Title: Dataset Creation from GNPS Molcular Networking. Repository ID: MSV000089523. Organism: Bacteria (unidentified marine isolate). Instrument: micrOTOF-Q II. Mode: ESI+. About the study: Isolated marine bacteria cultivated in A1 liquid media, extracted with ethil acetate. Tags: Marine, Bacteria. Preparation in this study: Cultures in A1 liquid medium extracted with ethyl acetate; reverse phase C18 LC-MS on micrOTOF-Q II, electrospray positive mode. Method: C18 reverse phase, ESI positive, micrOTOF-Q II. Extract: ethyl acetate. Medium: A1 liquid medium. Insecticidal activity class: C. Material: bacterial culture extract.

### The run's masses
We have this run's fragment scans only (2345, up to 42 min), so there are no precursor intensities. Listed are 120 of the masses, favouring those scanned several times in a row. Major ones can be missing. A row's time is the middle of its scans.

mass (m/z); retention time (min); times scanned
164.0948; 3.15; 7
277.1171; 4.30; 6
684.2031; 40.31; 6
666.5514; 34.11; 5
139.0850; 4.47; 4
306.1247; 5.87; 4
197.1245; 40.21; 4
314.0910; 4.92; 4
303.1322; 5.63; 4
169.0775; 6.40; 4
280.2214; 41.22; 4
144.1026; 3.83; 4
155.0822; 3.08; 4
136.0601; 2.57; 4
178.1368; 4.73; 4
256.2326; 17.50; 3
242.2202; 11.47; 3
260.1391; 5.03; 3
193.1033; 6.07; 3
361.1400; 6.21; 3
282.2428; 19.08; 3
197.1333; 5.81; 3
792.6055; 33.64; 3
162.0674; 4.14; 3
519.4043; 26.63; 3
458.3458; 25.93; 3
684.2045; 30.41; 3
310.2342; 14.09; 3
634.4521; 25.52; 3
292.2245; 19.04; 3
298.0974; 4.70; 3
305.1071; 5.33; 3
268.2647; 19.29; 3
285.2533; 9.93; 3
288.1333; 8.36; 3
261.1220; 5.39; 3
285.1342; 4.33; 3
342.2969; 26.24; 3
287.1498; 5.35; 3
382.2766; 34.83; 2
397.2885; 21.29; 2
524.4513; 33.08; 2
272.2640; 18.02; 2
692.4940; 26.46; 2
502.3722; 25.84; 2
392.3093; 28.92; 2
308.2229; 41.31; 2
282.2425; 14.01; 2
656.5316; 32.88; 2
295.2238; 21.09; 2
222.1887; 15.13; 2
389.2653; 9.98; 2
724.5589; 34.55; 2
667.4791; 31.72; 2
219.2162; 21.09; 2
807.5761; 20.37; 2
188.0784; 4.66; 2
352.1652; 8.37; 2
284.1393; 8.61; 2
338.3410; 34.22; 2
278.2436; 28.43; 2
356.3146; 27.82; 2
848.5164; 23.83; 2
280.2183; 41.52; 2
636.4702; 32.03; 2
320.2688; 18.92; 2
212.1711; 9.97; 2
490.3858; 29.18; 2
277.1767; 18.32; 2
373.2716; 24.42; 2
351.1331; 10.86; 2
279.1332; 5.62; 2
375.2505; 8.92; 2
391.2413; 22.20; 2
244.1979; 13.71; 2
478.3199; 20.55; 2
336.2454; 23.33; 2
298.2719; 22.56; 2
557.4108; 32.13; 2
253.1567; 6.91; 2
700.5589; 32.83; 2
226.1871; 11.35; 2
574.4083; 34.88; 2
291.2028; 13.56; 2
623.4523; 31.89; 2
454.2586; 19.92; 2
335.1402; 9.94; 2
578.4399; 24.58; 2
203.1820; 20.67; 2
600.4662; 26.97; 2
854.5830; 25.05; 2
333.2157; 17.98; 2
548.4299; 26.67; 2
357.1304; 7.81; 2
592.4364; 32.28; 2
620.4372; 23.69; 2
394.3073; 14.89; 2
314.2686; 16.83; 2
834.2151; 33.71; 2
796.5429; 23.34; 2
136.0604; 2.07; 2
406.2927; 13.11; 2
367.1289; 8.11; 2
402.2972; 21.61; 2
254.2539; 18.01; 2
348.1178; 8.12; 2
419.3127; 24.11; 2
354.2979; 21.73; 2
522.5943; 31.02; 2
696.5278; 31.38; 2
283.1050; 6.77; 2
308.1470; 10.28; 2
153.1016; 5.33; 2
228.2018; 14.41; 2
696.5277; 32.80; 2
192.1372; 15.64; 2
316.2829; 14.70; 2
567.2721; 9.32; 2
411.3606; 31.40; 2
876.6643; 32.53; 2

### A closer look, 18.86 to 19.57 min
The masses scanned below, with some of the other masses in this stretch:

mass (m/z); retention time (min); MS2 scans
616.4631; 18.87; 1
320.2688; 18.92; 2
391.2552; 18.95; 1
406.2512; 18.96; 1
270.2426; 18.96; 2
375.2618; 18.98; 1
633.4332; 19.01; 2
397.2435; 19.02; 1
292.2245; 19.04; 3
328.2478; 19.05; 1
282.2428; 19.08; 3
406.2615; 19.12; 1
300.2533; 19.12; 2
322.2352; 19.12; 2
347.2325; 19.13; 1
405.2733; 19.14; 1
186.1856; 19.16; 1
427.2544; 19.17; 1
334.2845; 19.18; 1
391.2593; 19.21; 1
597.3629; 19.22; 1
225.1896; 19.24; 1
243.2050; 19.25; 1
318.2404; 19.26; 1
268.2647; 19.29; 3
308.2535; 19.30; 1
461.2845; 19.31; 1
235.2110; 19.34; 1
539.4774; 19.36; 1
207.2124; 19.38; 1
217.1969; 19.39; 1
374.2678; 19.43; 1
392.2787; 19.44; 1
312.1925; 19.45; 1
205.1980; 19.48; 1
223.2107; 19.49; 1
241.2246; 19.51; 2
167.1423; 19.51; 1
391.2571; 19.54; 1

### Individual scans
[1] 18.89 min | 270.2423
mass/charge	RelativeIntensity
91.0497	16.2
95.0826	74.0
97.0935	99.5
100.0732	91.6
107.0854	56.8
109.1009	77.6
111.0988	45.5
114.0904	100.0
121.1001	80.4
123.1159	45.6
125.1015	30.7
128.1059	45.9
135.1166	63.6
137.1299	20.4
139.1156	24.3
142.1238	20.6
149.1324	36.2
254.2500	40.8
Best ion formula, uncertain: C16H32NO2+.

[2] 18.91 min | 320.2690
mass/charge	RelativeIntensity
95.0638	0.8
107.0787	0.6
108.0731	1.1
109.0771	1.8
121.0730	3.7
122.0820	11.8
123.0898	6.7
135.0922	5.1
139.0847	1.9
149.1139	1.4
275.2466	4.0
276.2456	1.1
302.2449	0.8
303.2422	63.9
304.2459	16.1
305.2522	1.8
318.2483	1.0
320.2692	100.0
Likely formula C19H33N3O ([M+H]+, ion C19H34N3O+). (p = 0.84).
Peak formulas, by exact mass: 123.0898: C7H11N2+ | 135.0922: C8H11N2+ | 275.2466: C18H31N2+ | 303.2422: C19H31N2O+ | 320.2692: precursor

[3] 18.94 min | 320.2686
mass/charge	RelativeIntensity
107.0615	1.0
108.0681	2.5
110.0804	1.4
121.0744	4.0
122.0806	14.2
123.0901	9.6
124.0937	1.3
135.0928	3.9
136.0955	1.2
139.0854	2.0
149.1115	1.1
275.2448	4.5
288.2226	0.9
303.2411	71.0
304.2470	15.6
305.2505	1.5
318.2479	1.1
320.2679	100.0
Likely formula C19H33N3O ([M+H]+, ion C19H34N3O+). (p = 0.84).
Peak formulas, by exact mass: 121.0744: C7H9N2+ | 123.0901: C7H11N2+ | 135.0928: C8H11N2+ | 275.2448: C18H31N2+ | 303.2411: C19H31N2O+ | 320.2679: precursor

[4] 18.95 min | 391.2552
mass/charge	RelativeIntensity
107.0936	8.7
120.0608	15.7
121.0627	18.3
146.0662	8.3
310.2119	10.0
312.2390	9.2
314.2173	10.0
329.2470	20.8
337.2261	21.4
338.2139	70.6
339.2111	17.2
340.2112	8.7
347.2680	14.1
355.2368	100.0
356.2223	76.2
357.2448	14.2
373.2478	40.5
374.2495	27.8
Ranked ion formulas (unconfirmed): C22H35N2O4+, score 0.13.

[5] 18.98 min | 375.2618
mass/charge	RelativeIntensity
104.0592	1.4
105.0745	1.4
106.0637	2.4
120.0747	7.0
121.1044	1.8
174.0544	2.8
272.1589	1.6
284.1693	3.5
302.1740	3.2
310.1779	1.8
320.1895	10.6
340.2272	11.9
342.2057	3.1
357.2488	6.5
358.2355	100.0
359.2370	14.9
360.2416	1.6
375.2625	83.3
Best ion formula, uncertain: C22H35N2O3+. (p = 0.60).
Peak formulas, by exact mass: 340.2272: C22H30NO2+ | 357.2488: C22H33N2O2+ | 358.2355: C22H32NO3+ | 375.2625: precursor

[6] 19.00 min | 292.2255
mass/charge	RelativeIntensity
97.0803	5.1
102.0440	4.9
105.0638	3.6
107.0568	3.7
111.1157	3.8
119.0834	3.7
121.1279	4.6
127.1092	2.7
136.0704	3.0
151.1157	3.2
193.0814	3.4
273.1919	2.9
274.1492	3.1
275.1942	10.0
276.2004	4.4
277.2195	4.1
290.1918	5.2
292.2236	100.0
Best ion formula, uncertain: C16H31NNaO2+. Another ion of the same compound would help confirm this.

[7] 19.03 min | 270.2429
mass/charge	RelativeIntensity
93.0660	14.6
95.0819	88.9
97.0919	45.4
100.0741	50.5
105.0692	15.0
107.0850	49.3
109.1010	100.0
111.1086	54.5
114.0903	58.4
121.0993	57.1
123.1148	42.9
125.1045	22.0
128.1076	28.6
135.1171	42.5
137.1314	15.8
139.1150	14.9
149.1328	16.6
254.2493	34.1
Best ion formula, uncertain: C16H32NO2+. (p = 0.90).
Peak formulas, by exact mass: 100.0741: C5H10NO+ | 105.0692: C8H9+ | 107.0850: C8H11+ | 109.1010: C8H13+ | 114.0903: C6H12NO+ | 121.0993: C9H13+ | 123.1148: C9H15+ | 128.1076: C7H14NO+ | 135.1171: C10H15+ | 137.1314: C10H17+

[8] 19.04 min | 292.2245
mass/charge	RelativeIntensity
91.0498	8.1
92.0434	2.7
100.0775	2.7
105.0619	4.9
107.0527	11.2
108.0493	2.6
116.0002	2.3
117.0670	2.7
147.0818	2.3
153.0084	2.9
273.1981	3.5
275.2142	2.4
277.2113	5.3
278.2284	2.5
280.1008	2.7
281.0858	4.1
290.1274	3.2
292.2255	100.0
Best ion formula, uncertain: C16H31NNaO2+. Another ion of the same compound would help confirm this.

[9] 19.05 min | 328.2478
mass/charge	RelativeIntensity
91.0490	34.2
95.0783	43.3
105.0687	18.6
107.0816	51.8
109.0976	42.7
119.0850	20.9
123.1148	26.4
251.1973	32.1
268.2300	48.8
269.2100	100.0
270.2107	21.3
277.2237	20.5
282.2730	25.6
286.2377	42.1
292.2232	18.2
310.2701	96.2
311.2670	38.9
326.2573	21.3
Best ion formula, uncertain: C18H34NO4+. The call may need more than this one scan. Much of the strong signal is not assigned to this ion.

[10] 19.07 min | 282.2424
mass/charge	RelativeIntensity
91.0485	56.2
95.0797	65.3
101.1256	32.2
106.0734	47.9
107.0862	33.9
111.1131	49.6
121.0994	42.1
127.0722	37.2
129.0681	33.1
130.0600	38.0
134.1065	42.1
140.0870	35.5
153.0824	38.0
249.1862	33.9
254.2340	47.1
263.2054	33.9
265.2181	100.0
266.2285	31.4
Best ion formula, uncertain: C17H32NO2+. A better scan would help confirm this. Much of the strong signal is not assigned to this ion.

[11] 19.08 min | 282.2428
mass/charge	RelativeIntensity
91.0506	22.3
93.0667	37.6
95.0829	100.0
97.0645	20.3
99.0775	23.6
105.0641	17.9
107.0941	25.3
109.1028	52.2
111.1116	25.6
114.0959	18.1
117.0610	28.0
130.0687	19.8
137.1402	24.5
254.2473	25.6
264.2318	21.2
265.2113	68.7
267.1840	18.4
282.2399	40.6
Best ion formula, uncertain: C17H32NO2+. Much of the strong signal is not assigned to this ion.

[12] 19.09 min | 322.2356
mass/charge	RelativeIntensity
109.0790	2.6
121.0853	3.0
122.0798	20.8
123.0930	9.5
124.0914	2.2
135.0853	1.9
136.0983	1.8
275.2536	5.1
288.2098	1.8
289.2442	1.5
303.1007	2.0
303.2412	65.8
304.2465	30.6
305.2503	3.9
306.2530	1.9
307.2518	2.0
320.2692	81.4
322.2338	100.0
Ion formula C17H33NNaO3+; adduct and structure open. Another ion of the same compound would help confirm this. Much of the strong signal is not assigned to this ion.

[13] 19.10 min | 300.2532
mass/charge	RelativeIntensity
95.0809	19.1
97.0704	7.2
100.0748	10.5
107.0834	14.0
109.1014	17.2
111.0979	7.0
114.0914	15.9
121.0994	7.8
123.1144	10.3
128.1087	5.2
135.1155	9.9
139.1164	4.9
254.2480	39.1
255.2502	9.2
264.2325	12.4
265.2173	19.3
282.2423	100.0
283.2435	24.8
Likely formula C17H33NO3 ([M+H]+, ion C17H34NO3+). (p = 0.96).
Peak formulas, by exact mass: 100.0748: C5H10NO+ | 107.0834: C8H11+ | 109.1014: C8H13+ | 114.0914: C6H12NO+ | 121.0994: C9H13+ | 123.1144: C9H15+ | 135.1155: C10H15+ | 254.2480: C16H32NO+ | 264.2325: C17H30NO+ | 265.2173: C17H29O2+ | 282.2423: C17H32NO2+

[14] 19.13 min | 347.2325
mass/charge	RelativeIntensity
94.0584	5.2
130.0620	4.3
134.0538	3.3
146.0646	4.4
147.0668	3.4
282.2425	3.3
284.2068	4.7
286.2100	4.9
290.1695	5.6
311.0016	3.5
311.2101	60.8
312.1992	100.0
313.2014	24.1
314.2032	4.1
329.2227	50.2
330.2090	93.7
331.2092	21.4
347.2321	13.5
Ion formula C20H31N2O3+; adduct and structure open.

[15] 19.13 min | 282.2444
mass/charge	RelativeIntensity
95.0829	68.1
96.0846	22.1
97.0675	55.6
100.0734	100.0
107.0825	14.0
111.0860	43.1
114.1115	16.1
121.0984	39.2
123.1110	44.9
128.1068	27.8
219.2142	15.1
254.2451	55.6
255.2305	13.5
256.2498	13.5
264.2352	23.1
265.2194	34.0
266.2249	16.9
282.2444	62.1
Best ion formula, uncertain: C17H32NO2+. Much of the strong signal is not assigned to this ion.

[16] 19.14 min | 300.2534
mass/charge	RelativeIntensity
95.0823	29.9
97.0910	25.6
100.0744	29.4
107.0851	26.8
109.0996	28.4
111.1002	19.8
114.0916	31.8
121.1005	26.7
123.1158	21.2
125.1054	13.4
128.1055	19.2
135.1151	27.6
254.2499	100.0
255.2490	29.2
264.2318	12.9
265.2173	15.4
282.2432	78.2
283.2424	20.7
Likely formula C17H33NO3 ([M+H]+, ion C17H34NO3+). (p = 0.95).
Peak formulas, by exact mass: 100.0744: C5H10NO+ | 107.0851: C8H11+ | 109.0996: C8H13+ | 114.0916: C6H12NO+ | 121.1005: C9H13+ | 123.1158: C9H15+ | 128.1055: C7H14NO+ | 135.1151: C10H15+ | 264.2318: C17H30NO+ | 265.2173: C17H29O2+ | 282.2432: C17H32NO2+

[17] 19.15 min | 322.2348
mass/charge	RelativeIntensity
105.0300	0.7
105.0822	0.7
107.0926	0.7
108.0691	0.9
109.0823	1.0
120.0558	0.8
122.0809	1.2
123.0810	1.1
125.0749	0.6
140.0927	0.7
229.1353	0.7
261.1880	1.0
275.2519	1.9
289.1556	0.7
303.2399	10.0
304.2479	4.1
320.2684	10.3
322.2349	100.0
Ion formula C17H33NNaO3+; adduct and structure open. Another ion of the same compound would help confirm this.

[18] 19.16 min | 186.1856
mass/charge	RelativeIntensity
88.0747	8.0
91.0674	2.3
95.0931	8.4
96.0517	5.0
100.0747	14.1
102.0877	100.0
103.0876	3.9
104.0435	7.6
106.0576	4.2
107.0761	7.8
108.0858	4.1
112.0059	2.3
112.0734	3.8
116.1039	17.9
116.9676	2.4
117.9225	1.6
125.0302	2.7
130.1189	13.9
Likely formula C11H23NO ([M+H]+, ion C11H24NO+). Much of the strong signal is not assigned to this ion.

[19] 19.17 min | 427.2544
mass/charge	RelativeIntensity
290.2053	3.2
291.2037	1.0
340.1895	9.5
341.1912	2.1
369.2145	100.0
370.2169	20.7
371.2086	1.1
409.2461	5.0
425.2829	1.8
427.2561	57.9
Ranked ion formulas (unconfirmed): C19H39O10+, score 0.71; C20H35N4O6+, score 0.17. The first would be C19H38O10 as [M+H]+. Under C19H39O10+: fragments: 409.2461 C19H37O9+, 369.2145 C16H33O9+.

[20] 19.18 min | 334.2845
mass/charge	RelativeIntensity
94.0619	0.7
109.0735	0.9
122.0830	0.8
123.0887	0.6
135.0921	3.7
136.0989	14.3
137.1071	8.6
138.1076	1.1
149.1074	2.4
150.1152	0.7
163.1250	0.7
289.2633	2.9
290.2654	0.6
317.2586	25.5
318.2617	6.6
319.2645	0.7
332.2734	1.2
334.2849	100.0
Formula C20H35N3O ([M+H]+), rings plus double bonds: 5. No structure assigned.
Peak formulas, by exact mass: 135.0921: C8H11N2+ | 137.1071: C8H13N2+ | 149.1074: C9H13N2+ | 289.2633: C19H33N2+ | 317.2586: C20H33N2O+ | 334.2849: precursor

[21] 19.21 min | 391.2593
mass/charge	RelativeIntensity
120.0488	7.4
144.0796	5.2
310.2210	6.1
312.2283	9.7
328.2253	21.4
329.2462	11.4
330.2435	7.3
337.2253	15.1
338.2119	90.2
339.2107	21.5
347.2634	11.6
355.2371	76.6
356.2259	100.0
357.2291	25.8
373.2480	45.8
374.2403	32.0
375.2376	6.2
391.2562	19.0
Best ion formula, uncertain: C22H35N2O4+. (p = 0.58).
Peak formulas, by exact mass: 144.0796: C10H10N+ | 328.2253: C21H30NO2+ | 330.2435: C21H32NO2+ | 337.2253: C22H29N2O+ | 338.2119: C22H28NO2+ | 355.2371: C22H31N2O2+ | 373.2480: C22H33N2O3+ | 391.2562: precursor

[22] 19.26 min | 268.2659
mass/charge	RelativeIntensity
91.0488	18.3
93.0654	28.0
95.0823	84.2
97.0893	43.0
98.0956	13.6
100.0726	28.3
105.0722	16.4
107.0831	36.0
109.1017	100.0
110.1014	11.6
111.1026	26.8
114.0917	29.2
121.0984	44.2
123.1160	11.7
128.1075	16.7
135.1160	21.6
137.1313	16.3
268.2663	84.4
Fragments with one fitting formula: 109.1017 C8H13+.

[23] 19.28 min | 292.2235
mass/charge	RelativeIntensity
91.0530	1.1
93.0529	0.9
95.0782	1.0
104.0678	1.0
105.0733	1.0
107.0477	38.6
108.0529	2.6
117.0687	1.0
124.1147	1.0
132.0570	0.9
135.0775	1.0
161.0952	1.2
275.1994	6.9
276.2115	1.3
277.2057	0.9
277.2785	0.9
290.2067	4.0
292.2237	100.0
Ranked ion formulas (unconfirmed): C13H30N3O4+, score 0.15.

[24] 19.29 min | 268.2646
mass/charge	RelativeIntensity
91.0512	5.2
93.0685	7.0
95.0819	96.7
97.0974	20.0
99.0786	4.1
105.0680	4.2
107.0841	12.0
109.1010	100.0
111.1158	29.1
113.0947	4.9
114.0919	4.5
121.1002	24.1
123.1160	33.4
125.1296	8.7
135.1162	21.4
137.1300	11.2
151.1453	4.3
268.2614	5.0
Ion formula C17H34NO+; adduct and structure open. (p = 0.93).
Peak formulas, by exact mass: 93.0685: C7H9+ | 99.0786: C6H11O+ | 105.0680: C8H9+ | 107.0841: C8H11+ | 109.1010: C8H13+ | 111.1158: C8H15+ | 113.0947: C7H13O+ | 114.0919: C6H12NO+ | 121.1002: C9H13+ | 123.1160: C9H15+ | 135.1162: C10H15+ | 137.1300: C10H17+ | 268.2614: precursor

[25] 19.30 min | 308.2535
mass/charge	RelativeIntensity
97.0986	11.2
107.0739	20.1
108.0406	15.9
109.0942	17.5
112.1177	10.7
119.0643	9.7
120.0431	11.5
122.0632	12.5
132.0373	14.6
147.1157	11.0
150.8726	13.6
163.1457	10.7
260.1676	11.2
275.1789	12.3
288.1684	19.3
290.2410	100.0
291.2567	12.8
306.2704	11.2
Ranked ion formulas (unconfirmed): C14H34N3O4+, score 0.16. Losses from the precursor: H2O to 290.2410.

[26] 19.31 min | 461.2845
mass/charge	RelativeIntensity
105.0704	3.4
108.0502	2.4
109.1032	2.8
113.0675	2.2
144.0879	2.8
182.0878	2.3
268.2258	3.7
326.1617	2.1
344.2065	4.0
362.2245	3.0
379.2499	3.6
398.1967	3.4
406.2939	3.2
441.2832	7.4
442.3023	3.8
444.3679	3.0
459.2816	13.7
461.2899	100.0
No annotation.

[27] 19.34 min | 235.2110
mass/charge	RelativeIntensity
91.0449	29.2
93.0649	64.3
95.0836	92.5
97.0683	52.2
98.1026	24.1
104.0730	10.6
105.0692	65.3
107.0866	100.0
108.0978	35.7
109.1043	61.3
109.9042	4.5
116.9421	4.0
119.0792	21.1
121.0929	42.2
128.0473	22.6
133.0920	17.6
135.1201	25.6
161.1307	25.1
Fragments with one fitting formula: 119.0792 C4H11N2O2+.

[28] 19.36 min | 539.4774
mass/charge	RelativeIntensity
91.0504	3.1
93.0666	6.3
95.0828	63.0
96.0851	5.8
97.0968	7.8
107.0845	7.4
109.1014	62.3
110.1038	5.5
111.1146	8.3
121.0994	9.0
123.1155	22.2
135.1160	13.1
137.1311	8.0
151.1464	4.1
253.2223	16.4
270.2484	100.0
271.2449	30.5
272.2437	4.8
Fragments with one fitting formula: 111.1146 C8H15+, 109.1014 C8H13+.

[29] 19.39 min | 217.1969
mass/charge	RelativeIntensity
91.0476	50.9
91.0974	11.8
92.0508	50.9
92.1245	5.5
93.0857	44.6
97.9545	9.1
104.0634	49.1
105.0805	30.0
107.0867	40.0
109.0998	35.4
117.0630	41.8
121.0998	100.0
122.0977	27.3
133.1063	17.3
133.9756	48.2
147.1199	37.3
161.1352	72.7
Fragments with one fitting formula: 107.0867 C8H11+.

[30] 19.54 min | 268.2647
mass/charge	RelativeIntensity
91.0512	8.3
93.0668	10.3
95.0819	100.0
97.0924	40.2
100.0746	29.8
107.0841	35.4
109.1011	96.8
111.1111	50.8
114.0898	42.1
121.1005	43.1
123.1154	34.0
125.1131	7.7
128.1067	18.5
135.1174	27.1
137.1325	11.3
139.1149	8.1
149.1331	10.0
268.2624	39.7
Likely formula C17H33NO ([M+H]+, ion C17H34NO+). (p = 0.73).
Peak formulas, by exact mass: 100.0746: C5H10NO+ | 107.0841: C8H11+ | 109.1011: C8H13+ | 114.0898: C6H12NO+ | 121.1005: C9H13+ | 123.1154: C9H15+ | 128.1067: C7H14NO+ | 135.1174: C10H15+ | 137.1325: C10H17+ | 268.2624: precursor

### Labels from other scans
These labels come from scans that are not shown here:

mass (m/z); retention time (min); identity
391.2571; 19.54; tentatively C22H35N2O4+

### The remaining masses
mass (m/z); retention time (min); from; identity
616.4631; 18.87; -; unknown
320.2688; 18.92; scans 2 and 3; probably C19H33N3O [M+H]+
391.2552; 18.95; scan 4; unknown
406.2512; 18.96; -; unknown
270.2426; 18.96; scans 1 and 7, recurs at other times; tentatively C16H32NO2+ (perhaps background, or a peak's tail)
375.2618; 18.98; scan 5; tentatively C22H35N2O3+
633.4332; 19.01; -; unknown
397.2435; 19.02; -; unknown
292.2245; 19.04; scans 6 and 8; tentatively C16H31NNaO2+
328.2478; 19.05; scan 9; tentatively C18H34NO4+ (the spectrum may be mixed)
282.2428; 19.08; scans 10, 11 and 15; tentatively C17H32NO2+ (the spectrum may be mixed)
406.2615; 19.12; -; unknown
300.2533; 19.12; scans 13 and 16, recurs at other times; probably C17H33NO3 [M+H]+ (perhaps background, or a peak's tail)
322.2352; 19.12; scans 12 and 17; probably C17H33NNaO3+ (the spectrum may be mixed)
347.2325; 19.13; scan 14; probably C20H31N2O3+
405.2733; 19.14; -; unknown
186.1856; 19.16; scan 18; probably C11H23NO [M+H]+ (the spectrum may be mixed)
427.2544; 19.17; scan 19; unknown
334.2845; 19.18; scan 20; probably C20H35N3O [M+H]+
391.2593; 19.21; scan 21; tentatively C22H35N2O4+
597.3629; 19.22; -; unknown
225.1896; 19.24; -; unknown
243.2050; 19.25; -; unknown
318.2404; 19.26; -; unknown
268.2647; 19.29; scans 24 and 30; probably C17H33NO [M+H]+
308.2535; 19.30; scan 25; unknown
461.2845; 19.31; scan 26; unknown
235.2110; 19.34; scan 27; unknown
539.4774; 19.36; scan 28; unknown
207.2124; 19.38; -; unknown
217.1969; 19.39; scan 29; unknown
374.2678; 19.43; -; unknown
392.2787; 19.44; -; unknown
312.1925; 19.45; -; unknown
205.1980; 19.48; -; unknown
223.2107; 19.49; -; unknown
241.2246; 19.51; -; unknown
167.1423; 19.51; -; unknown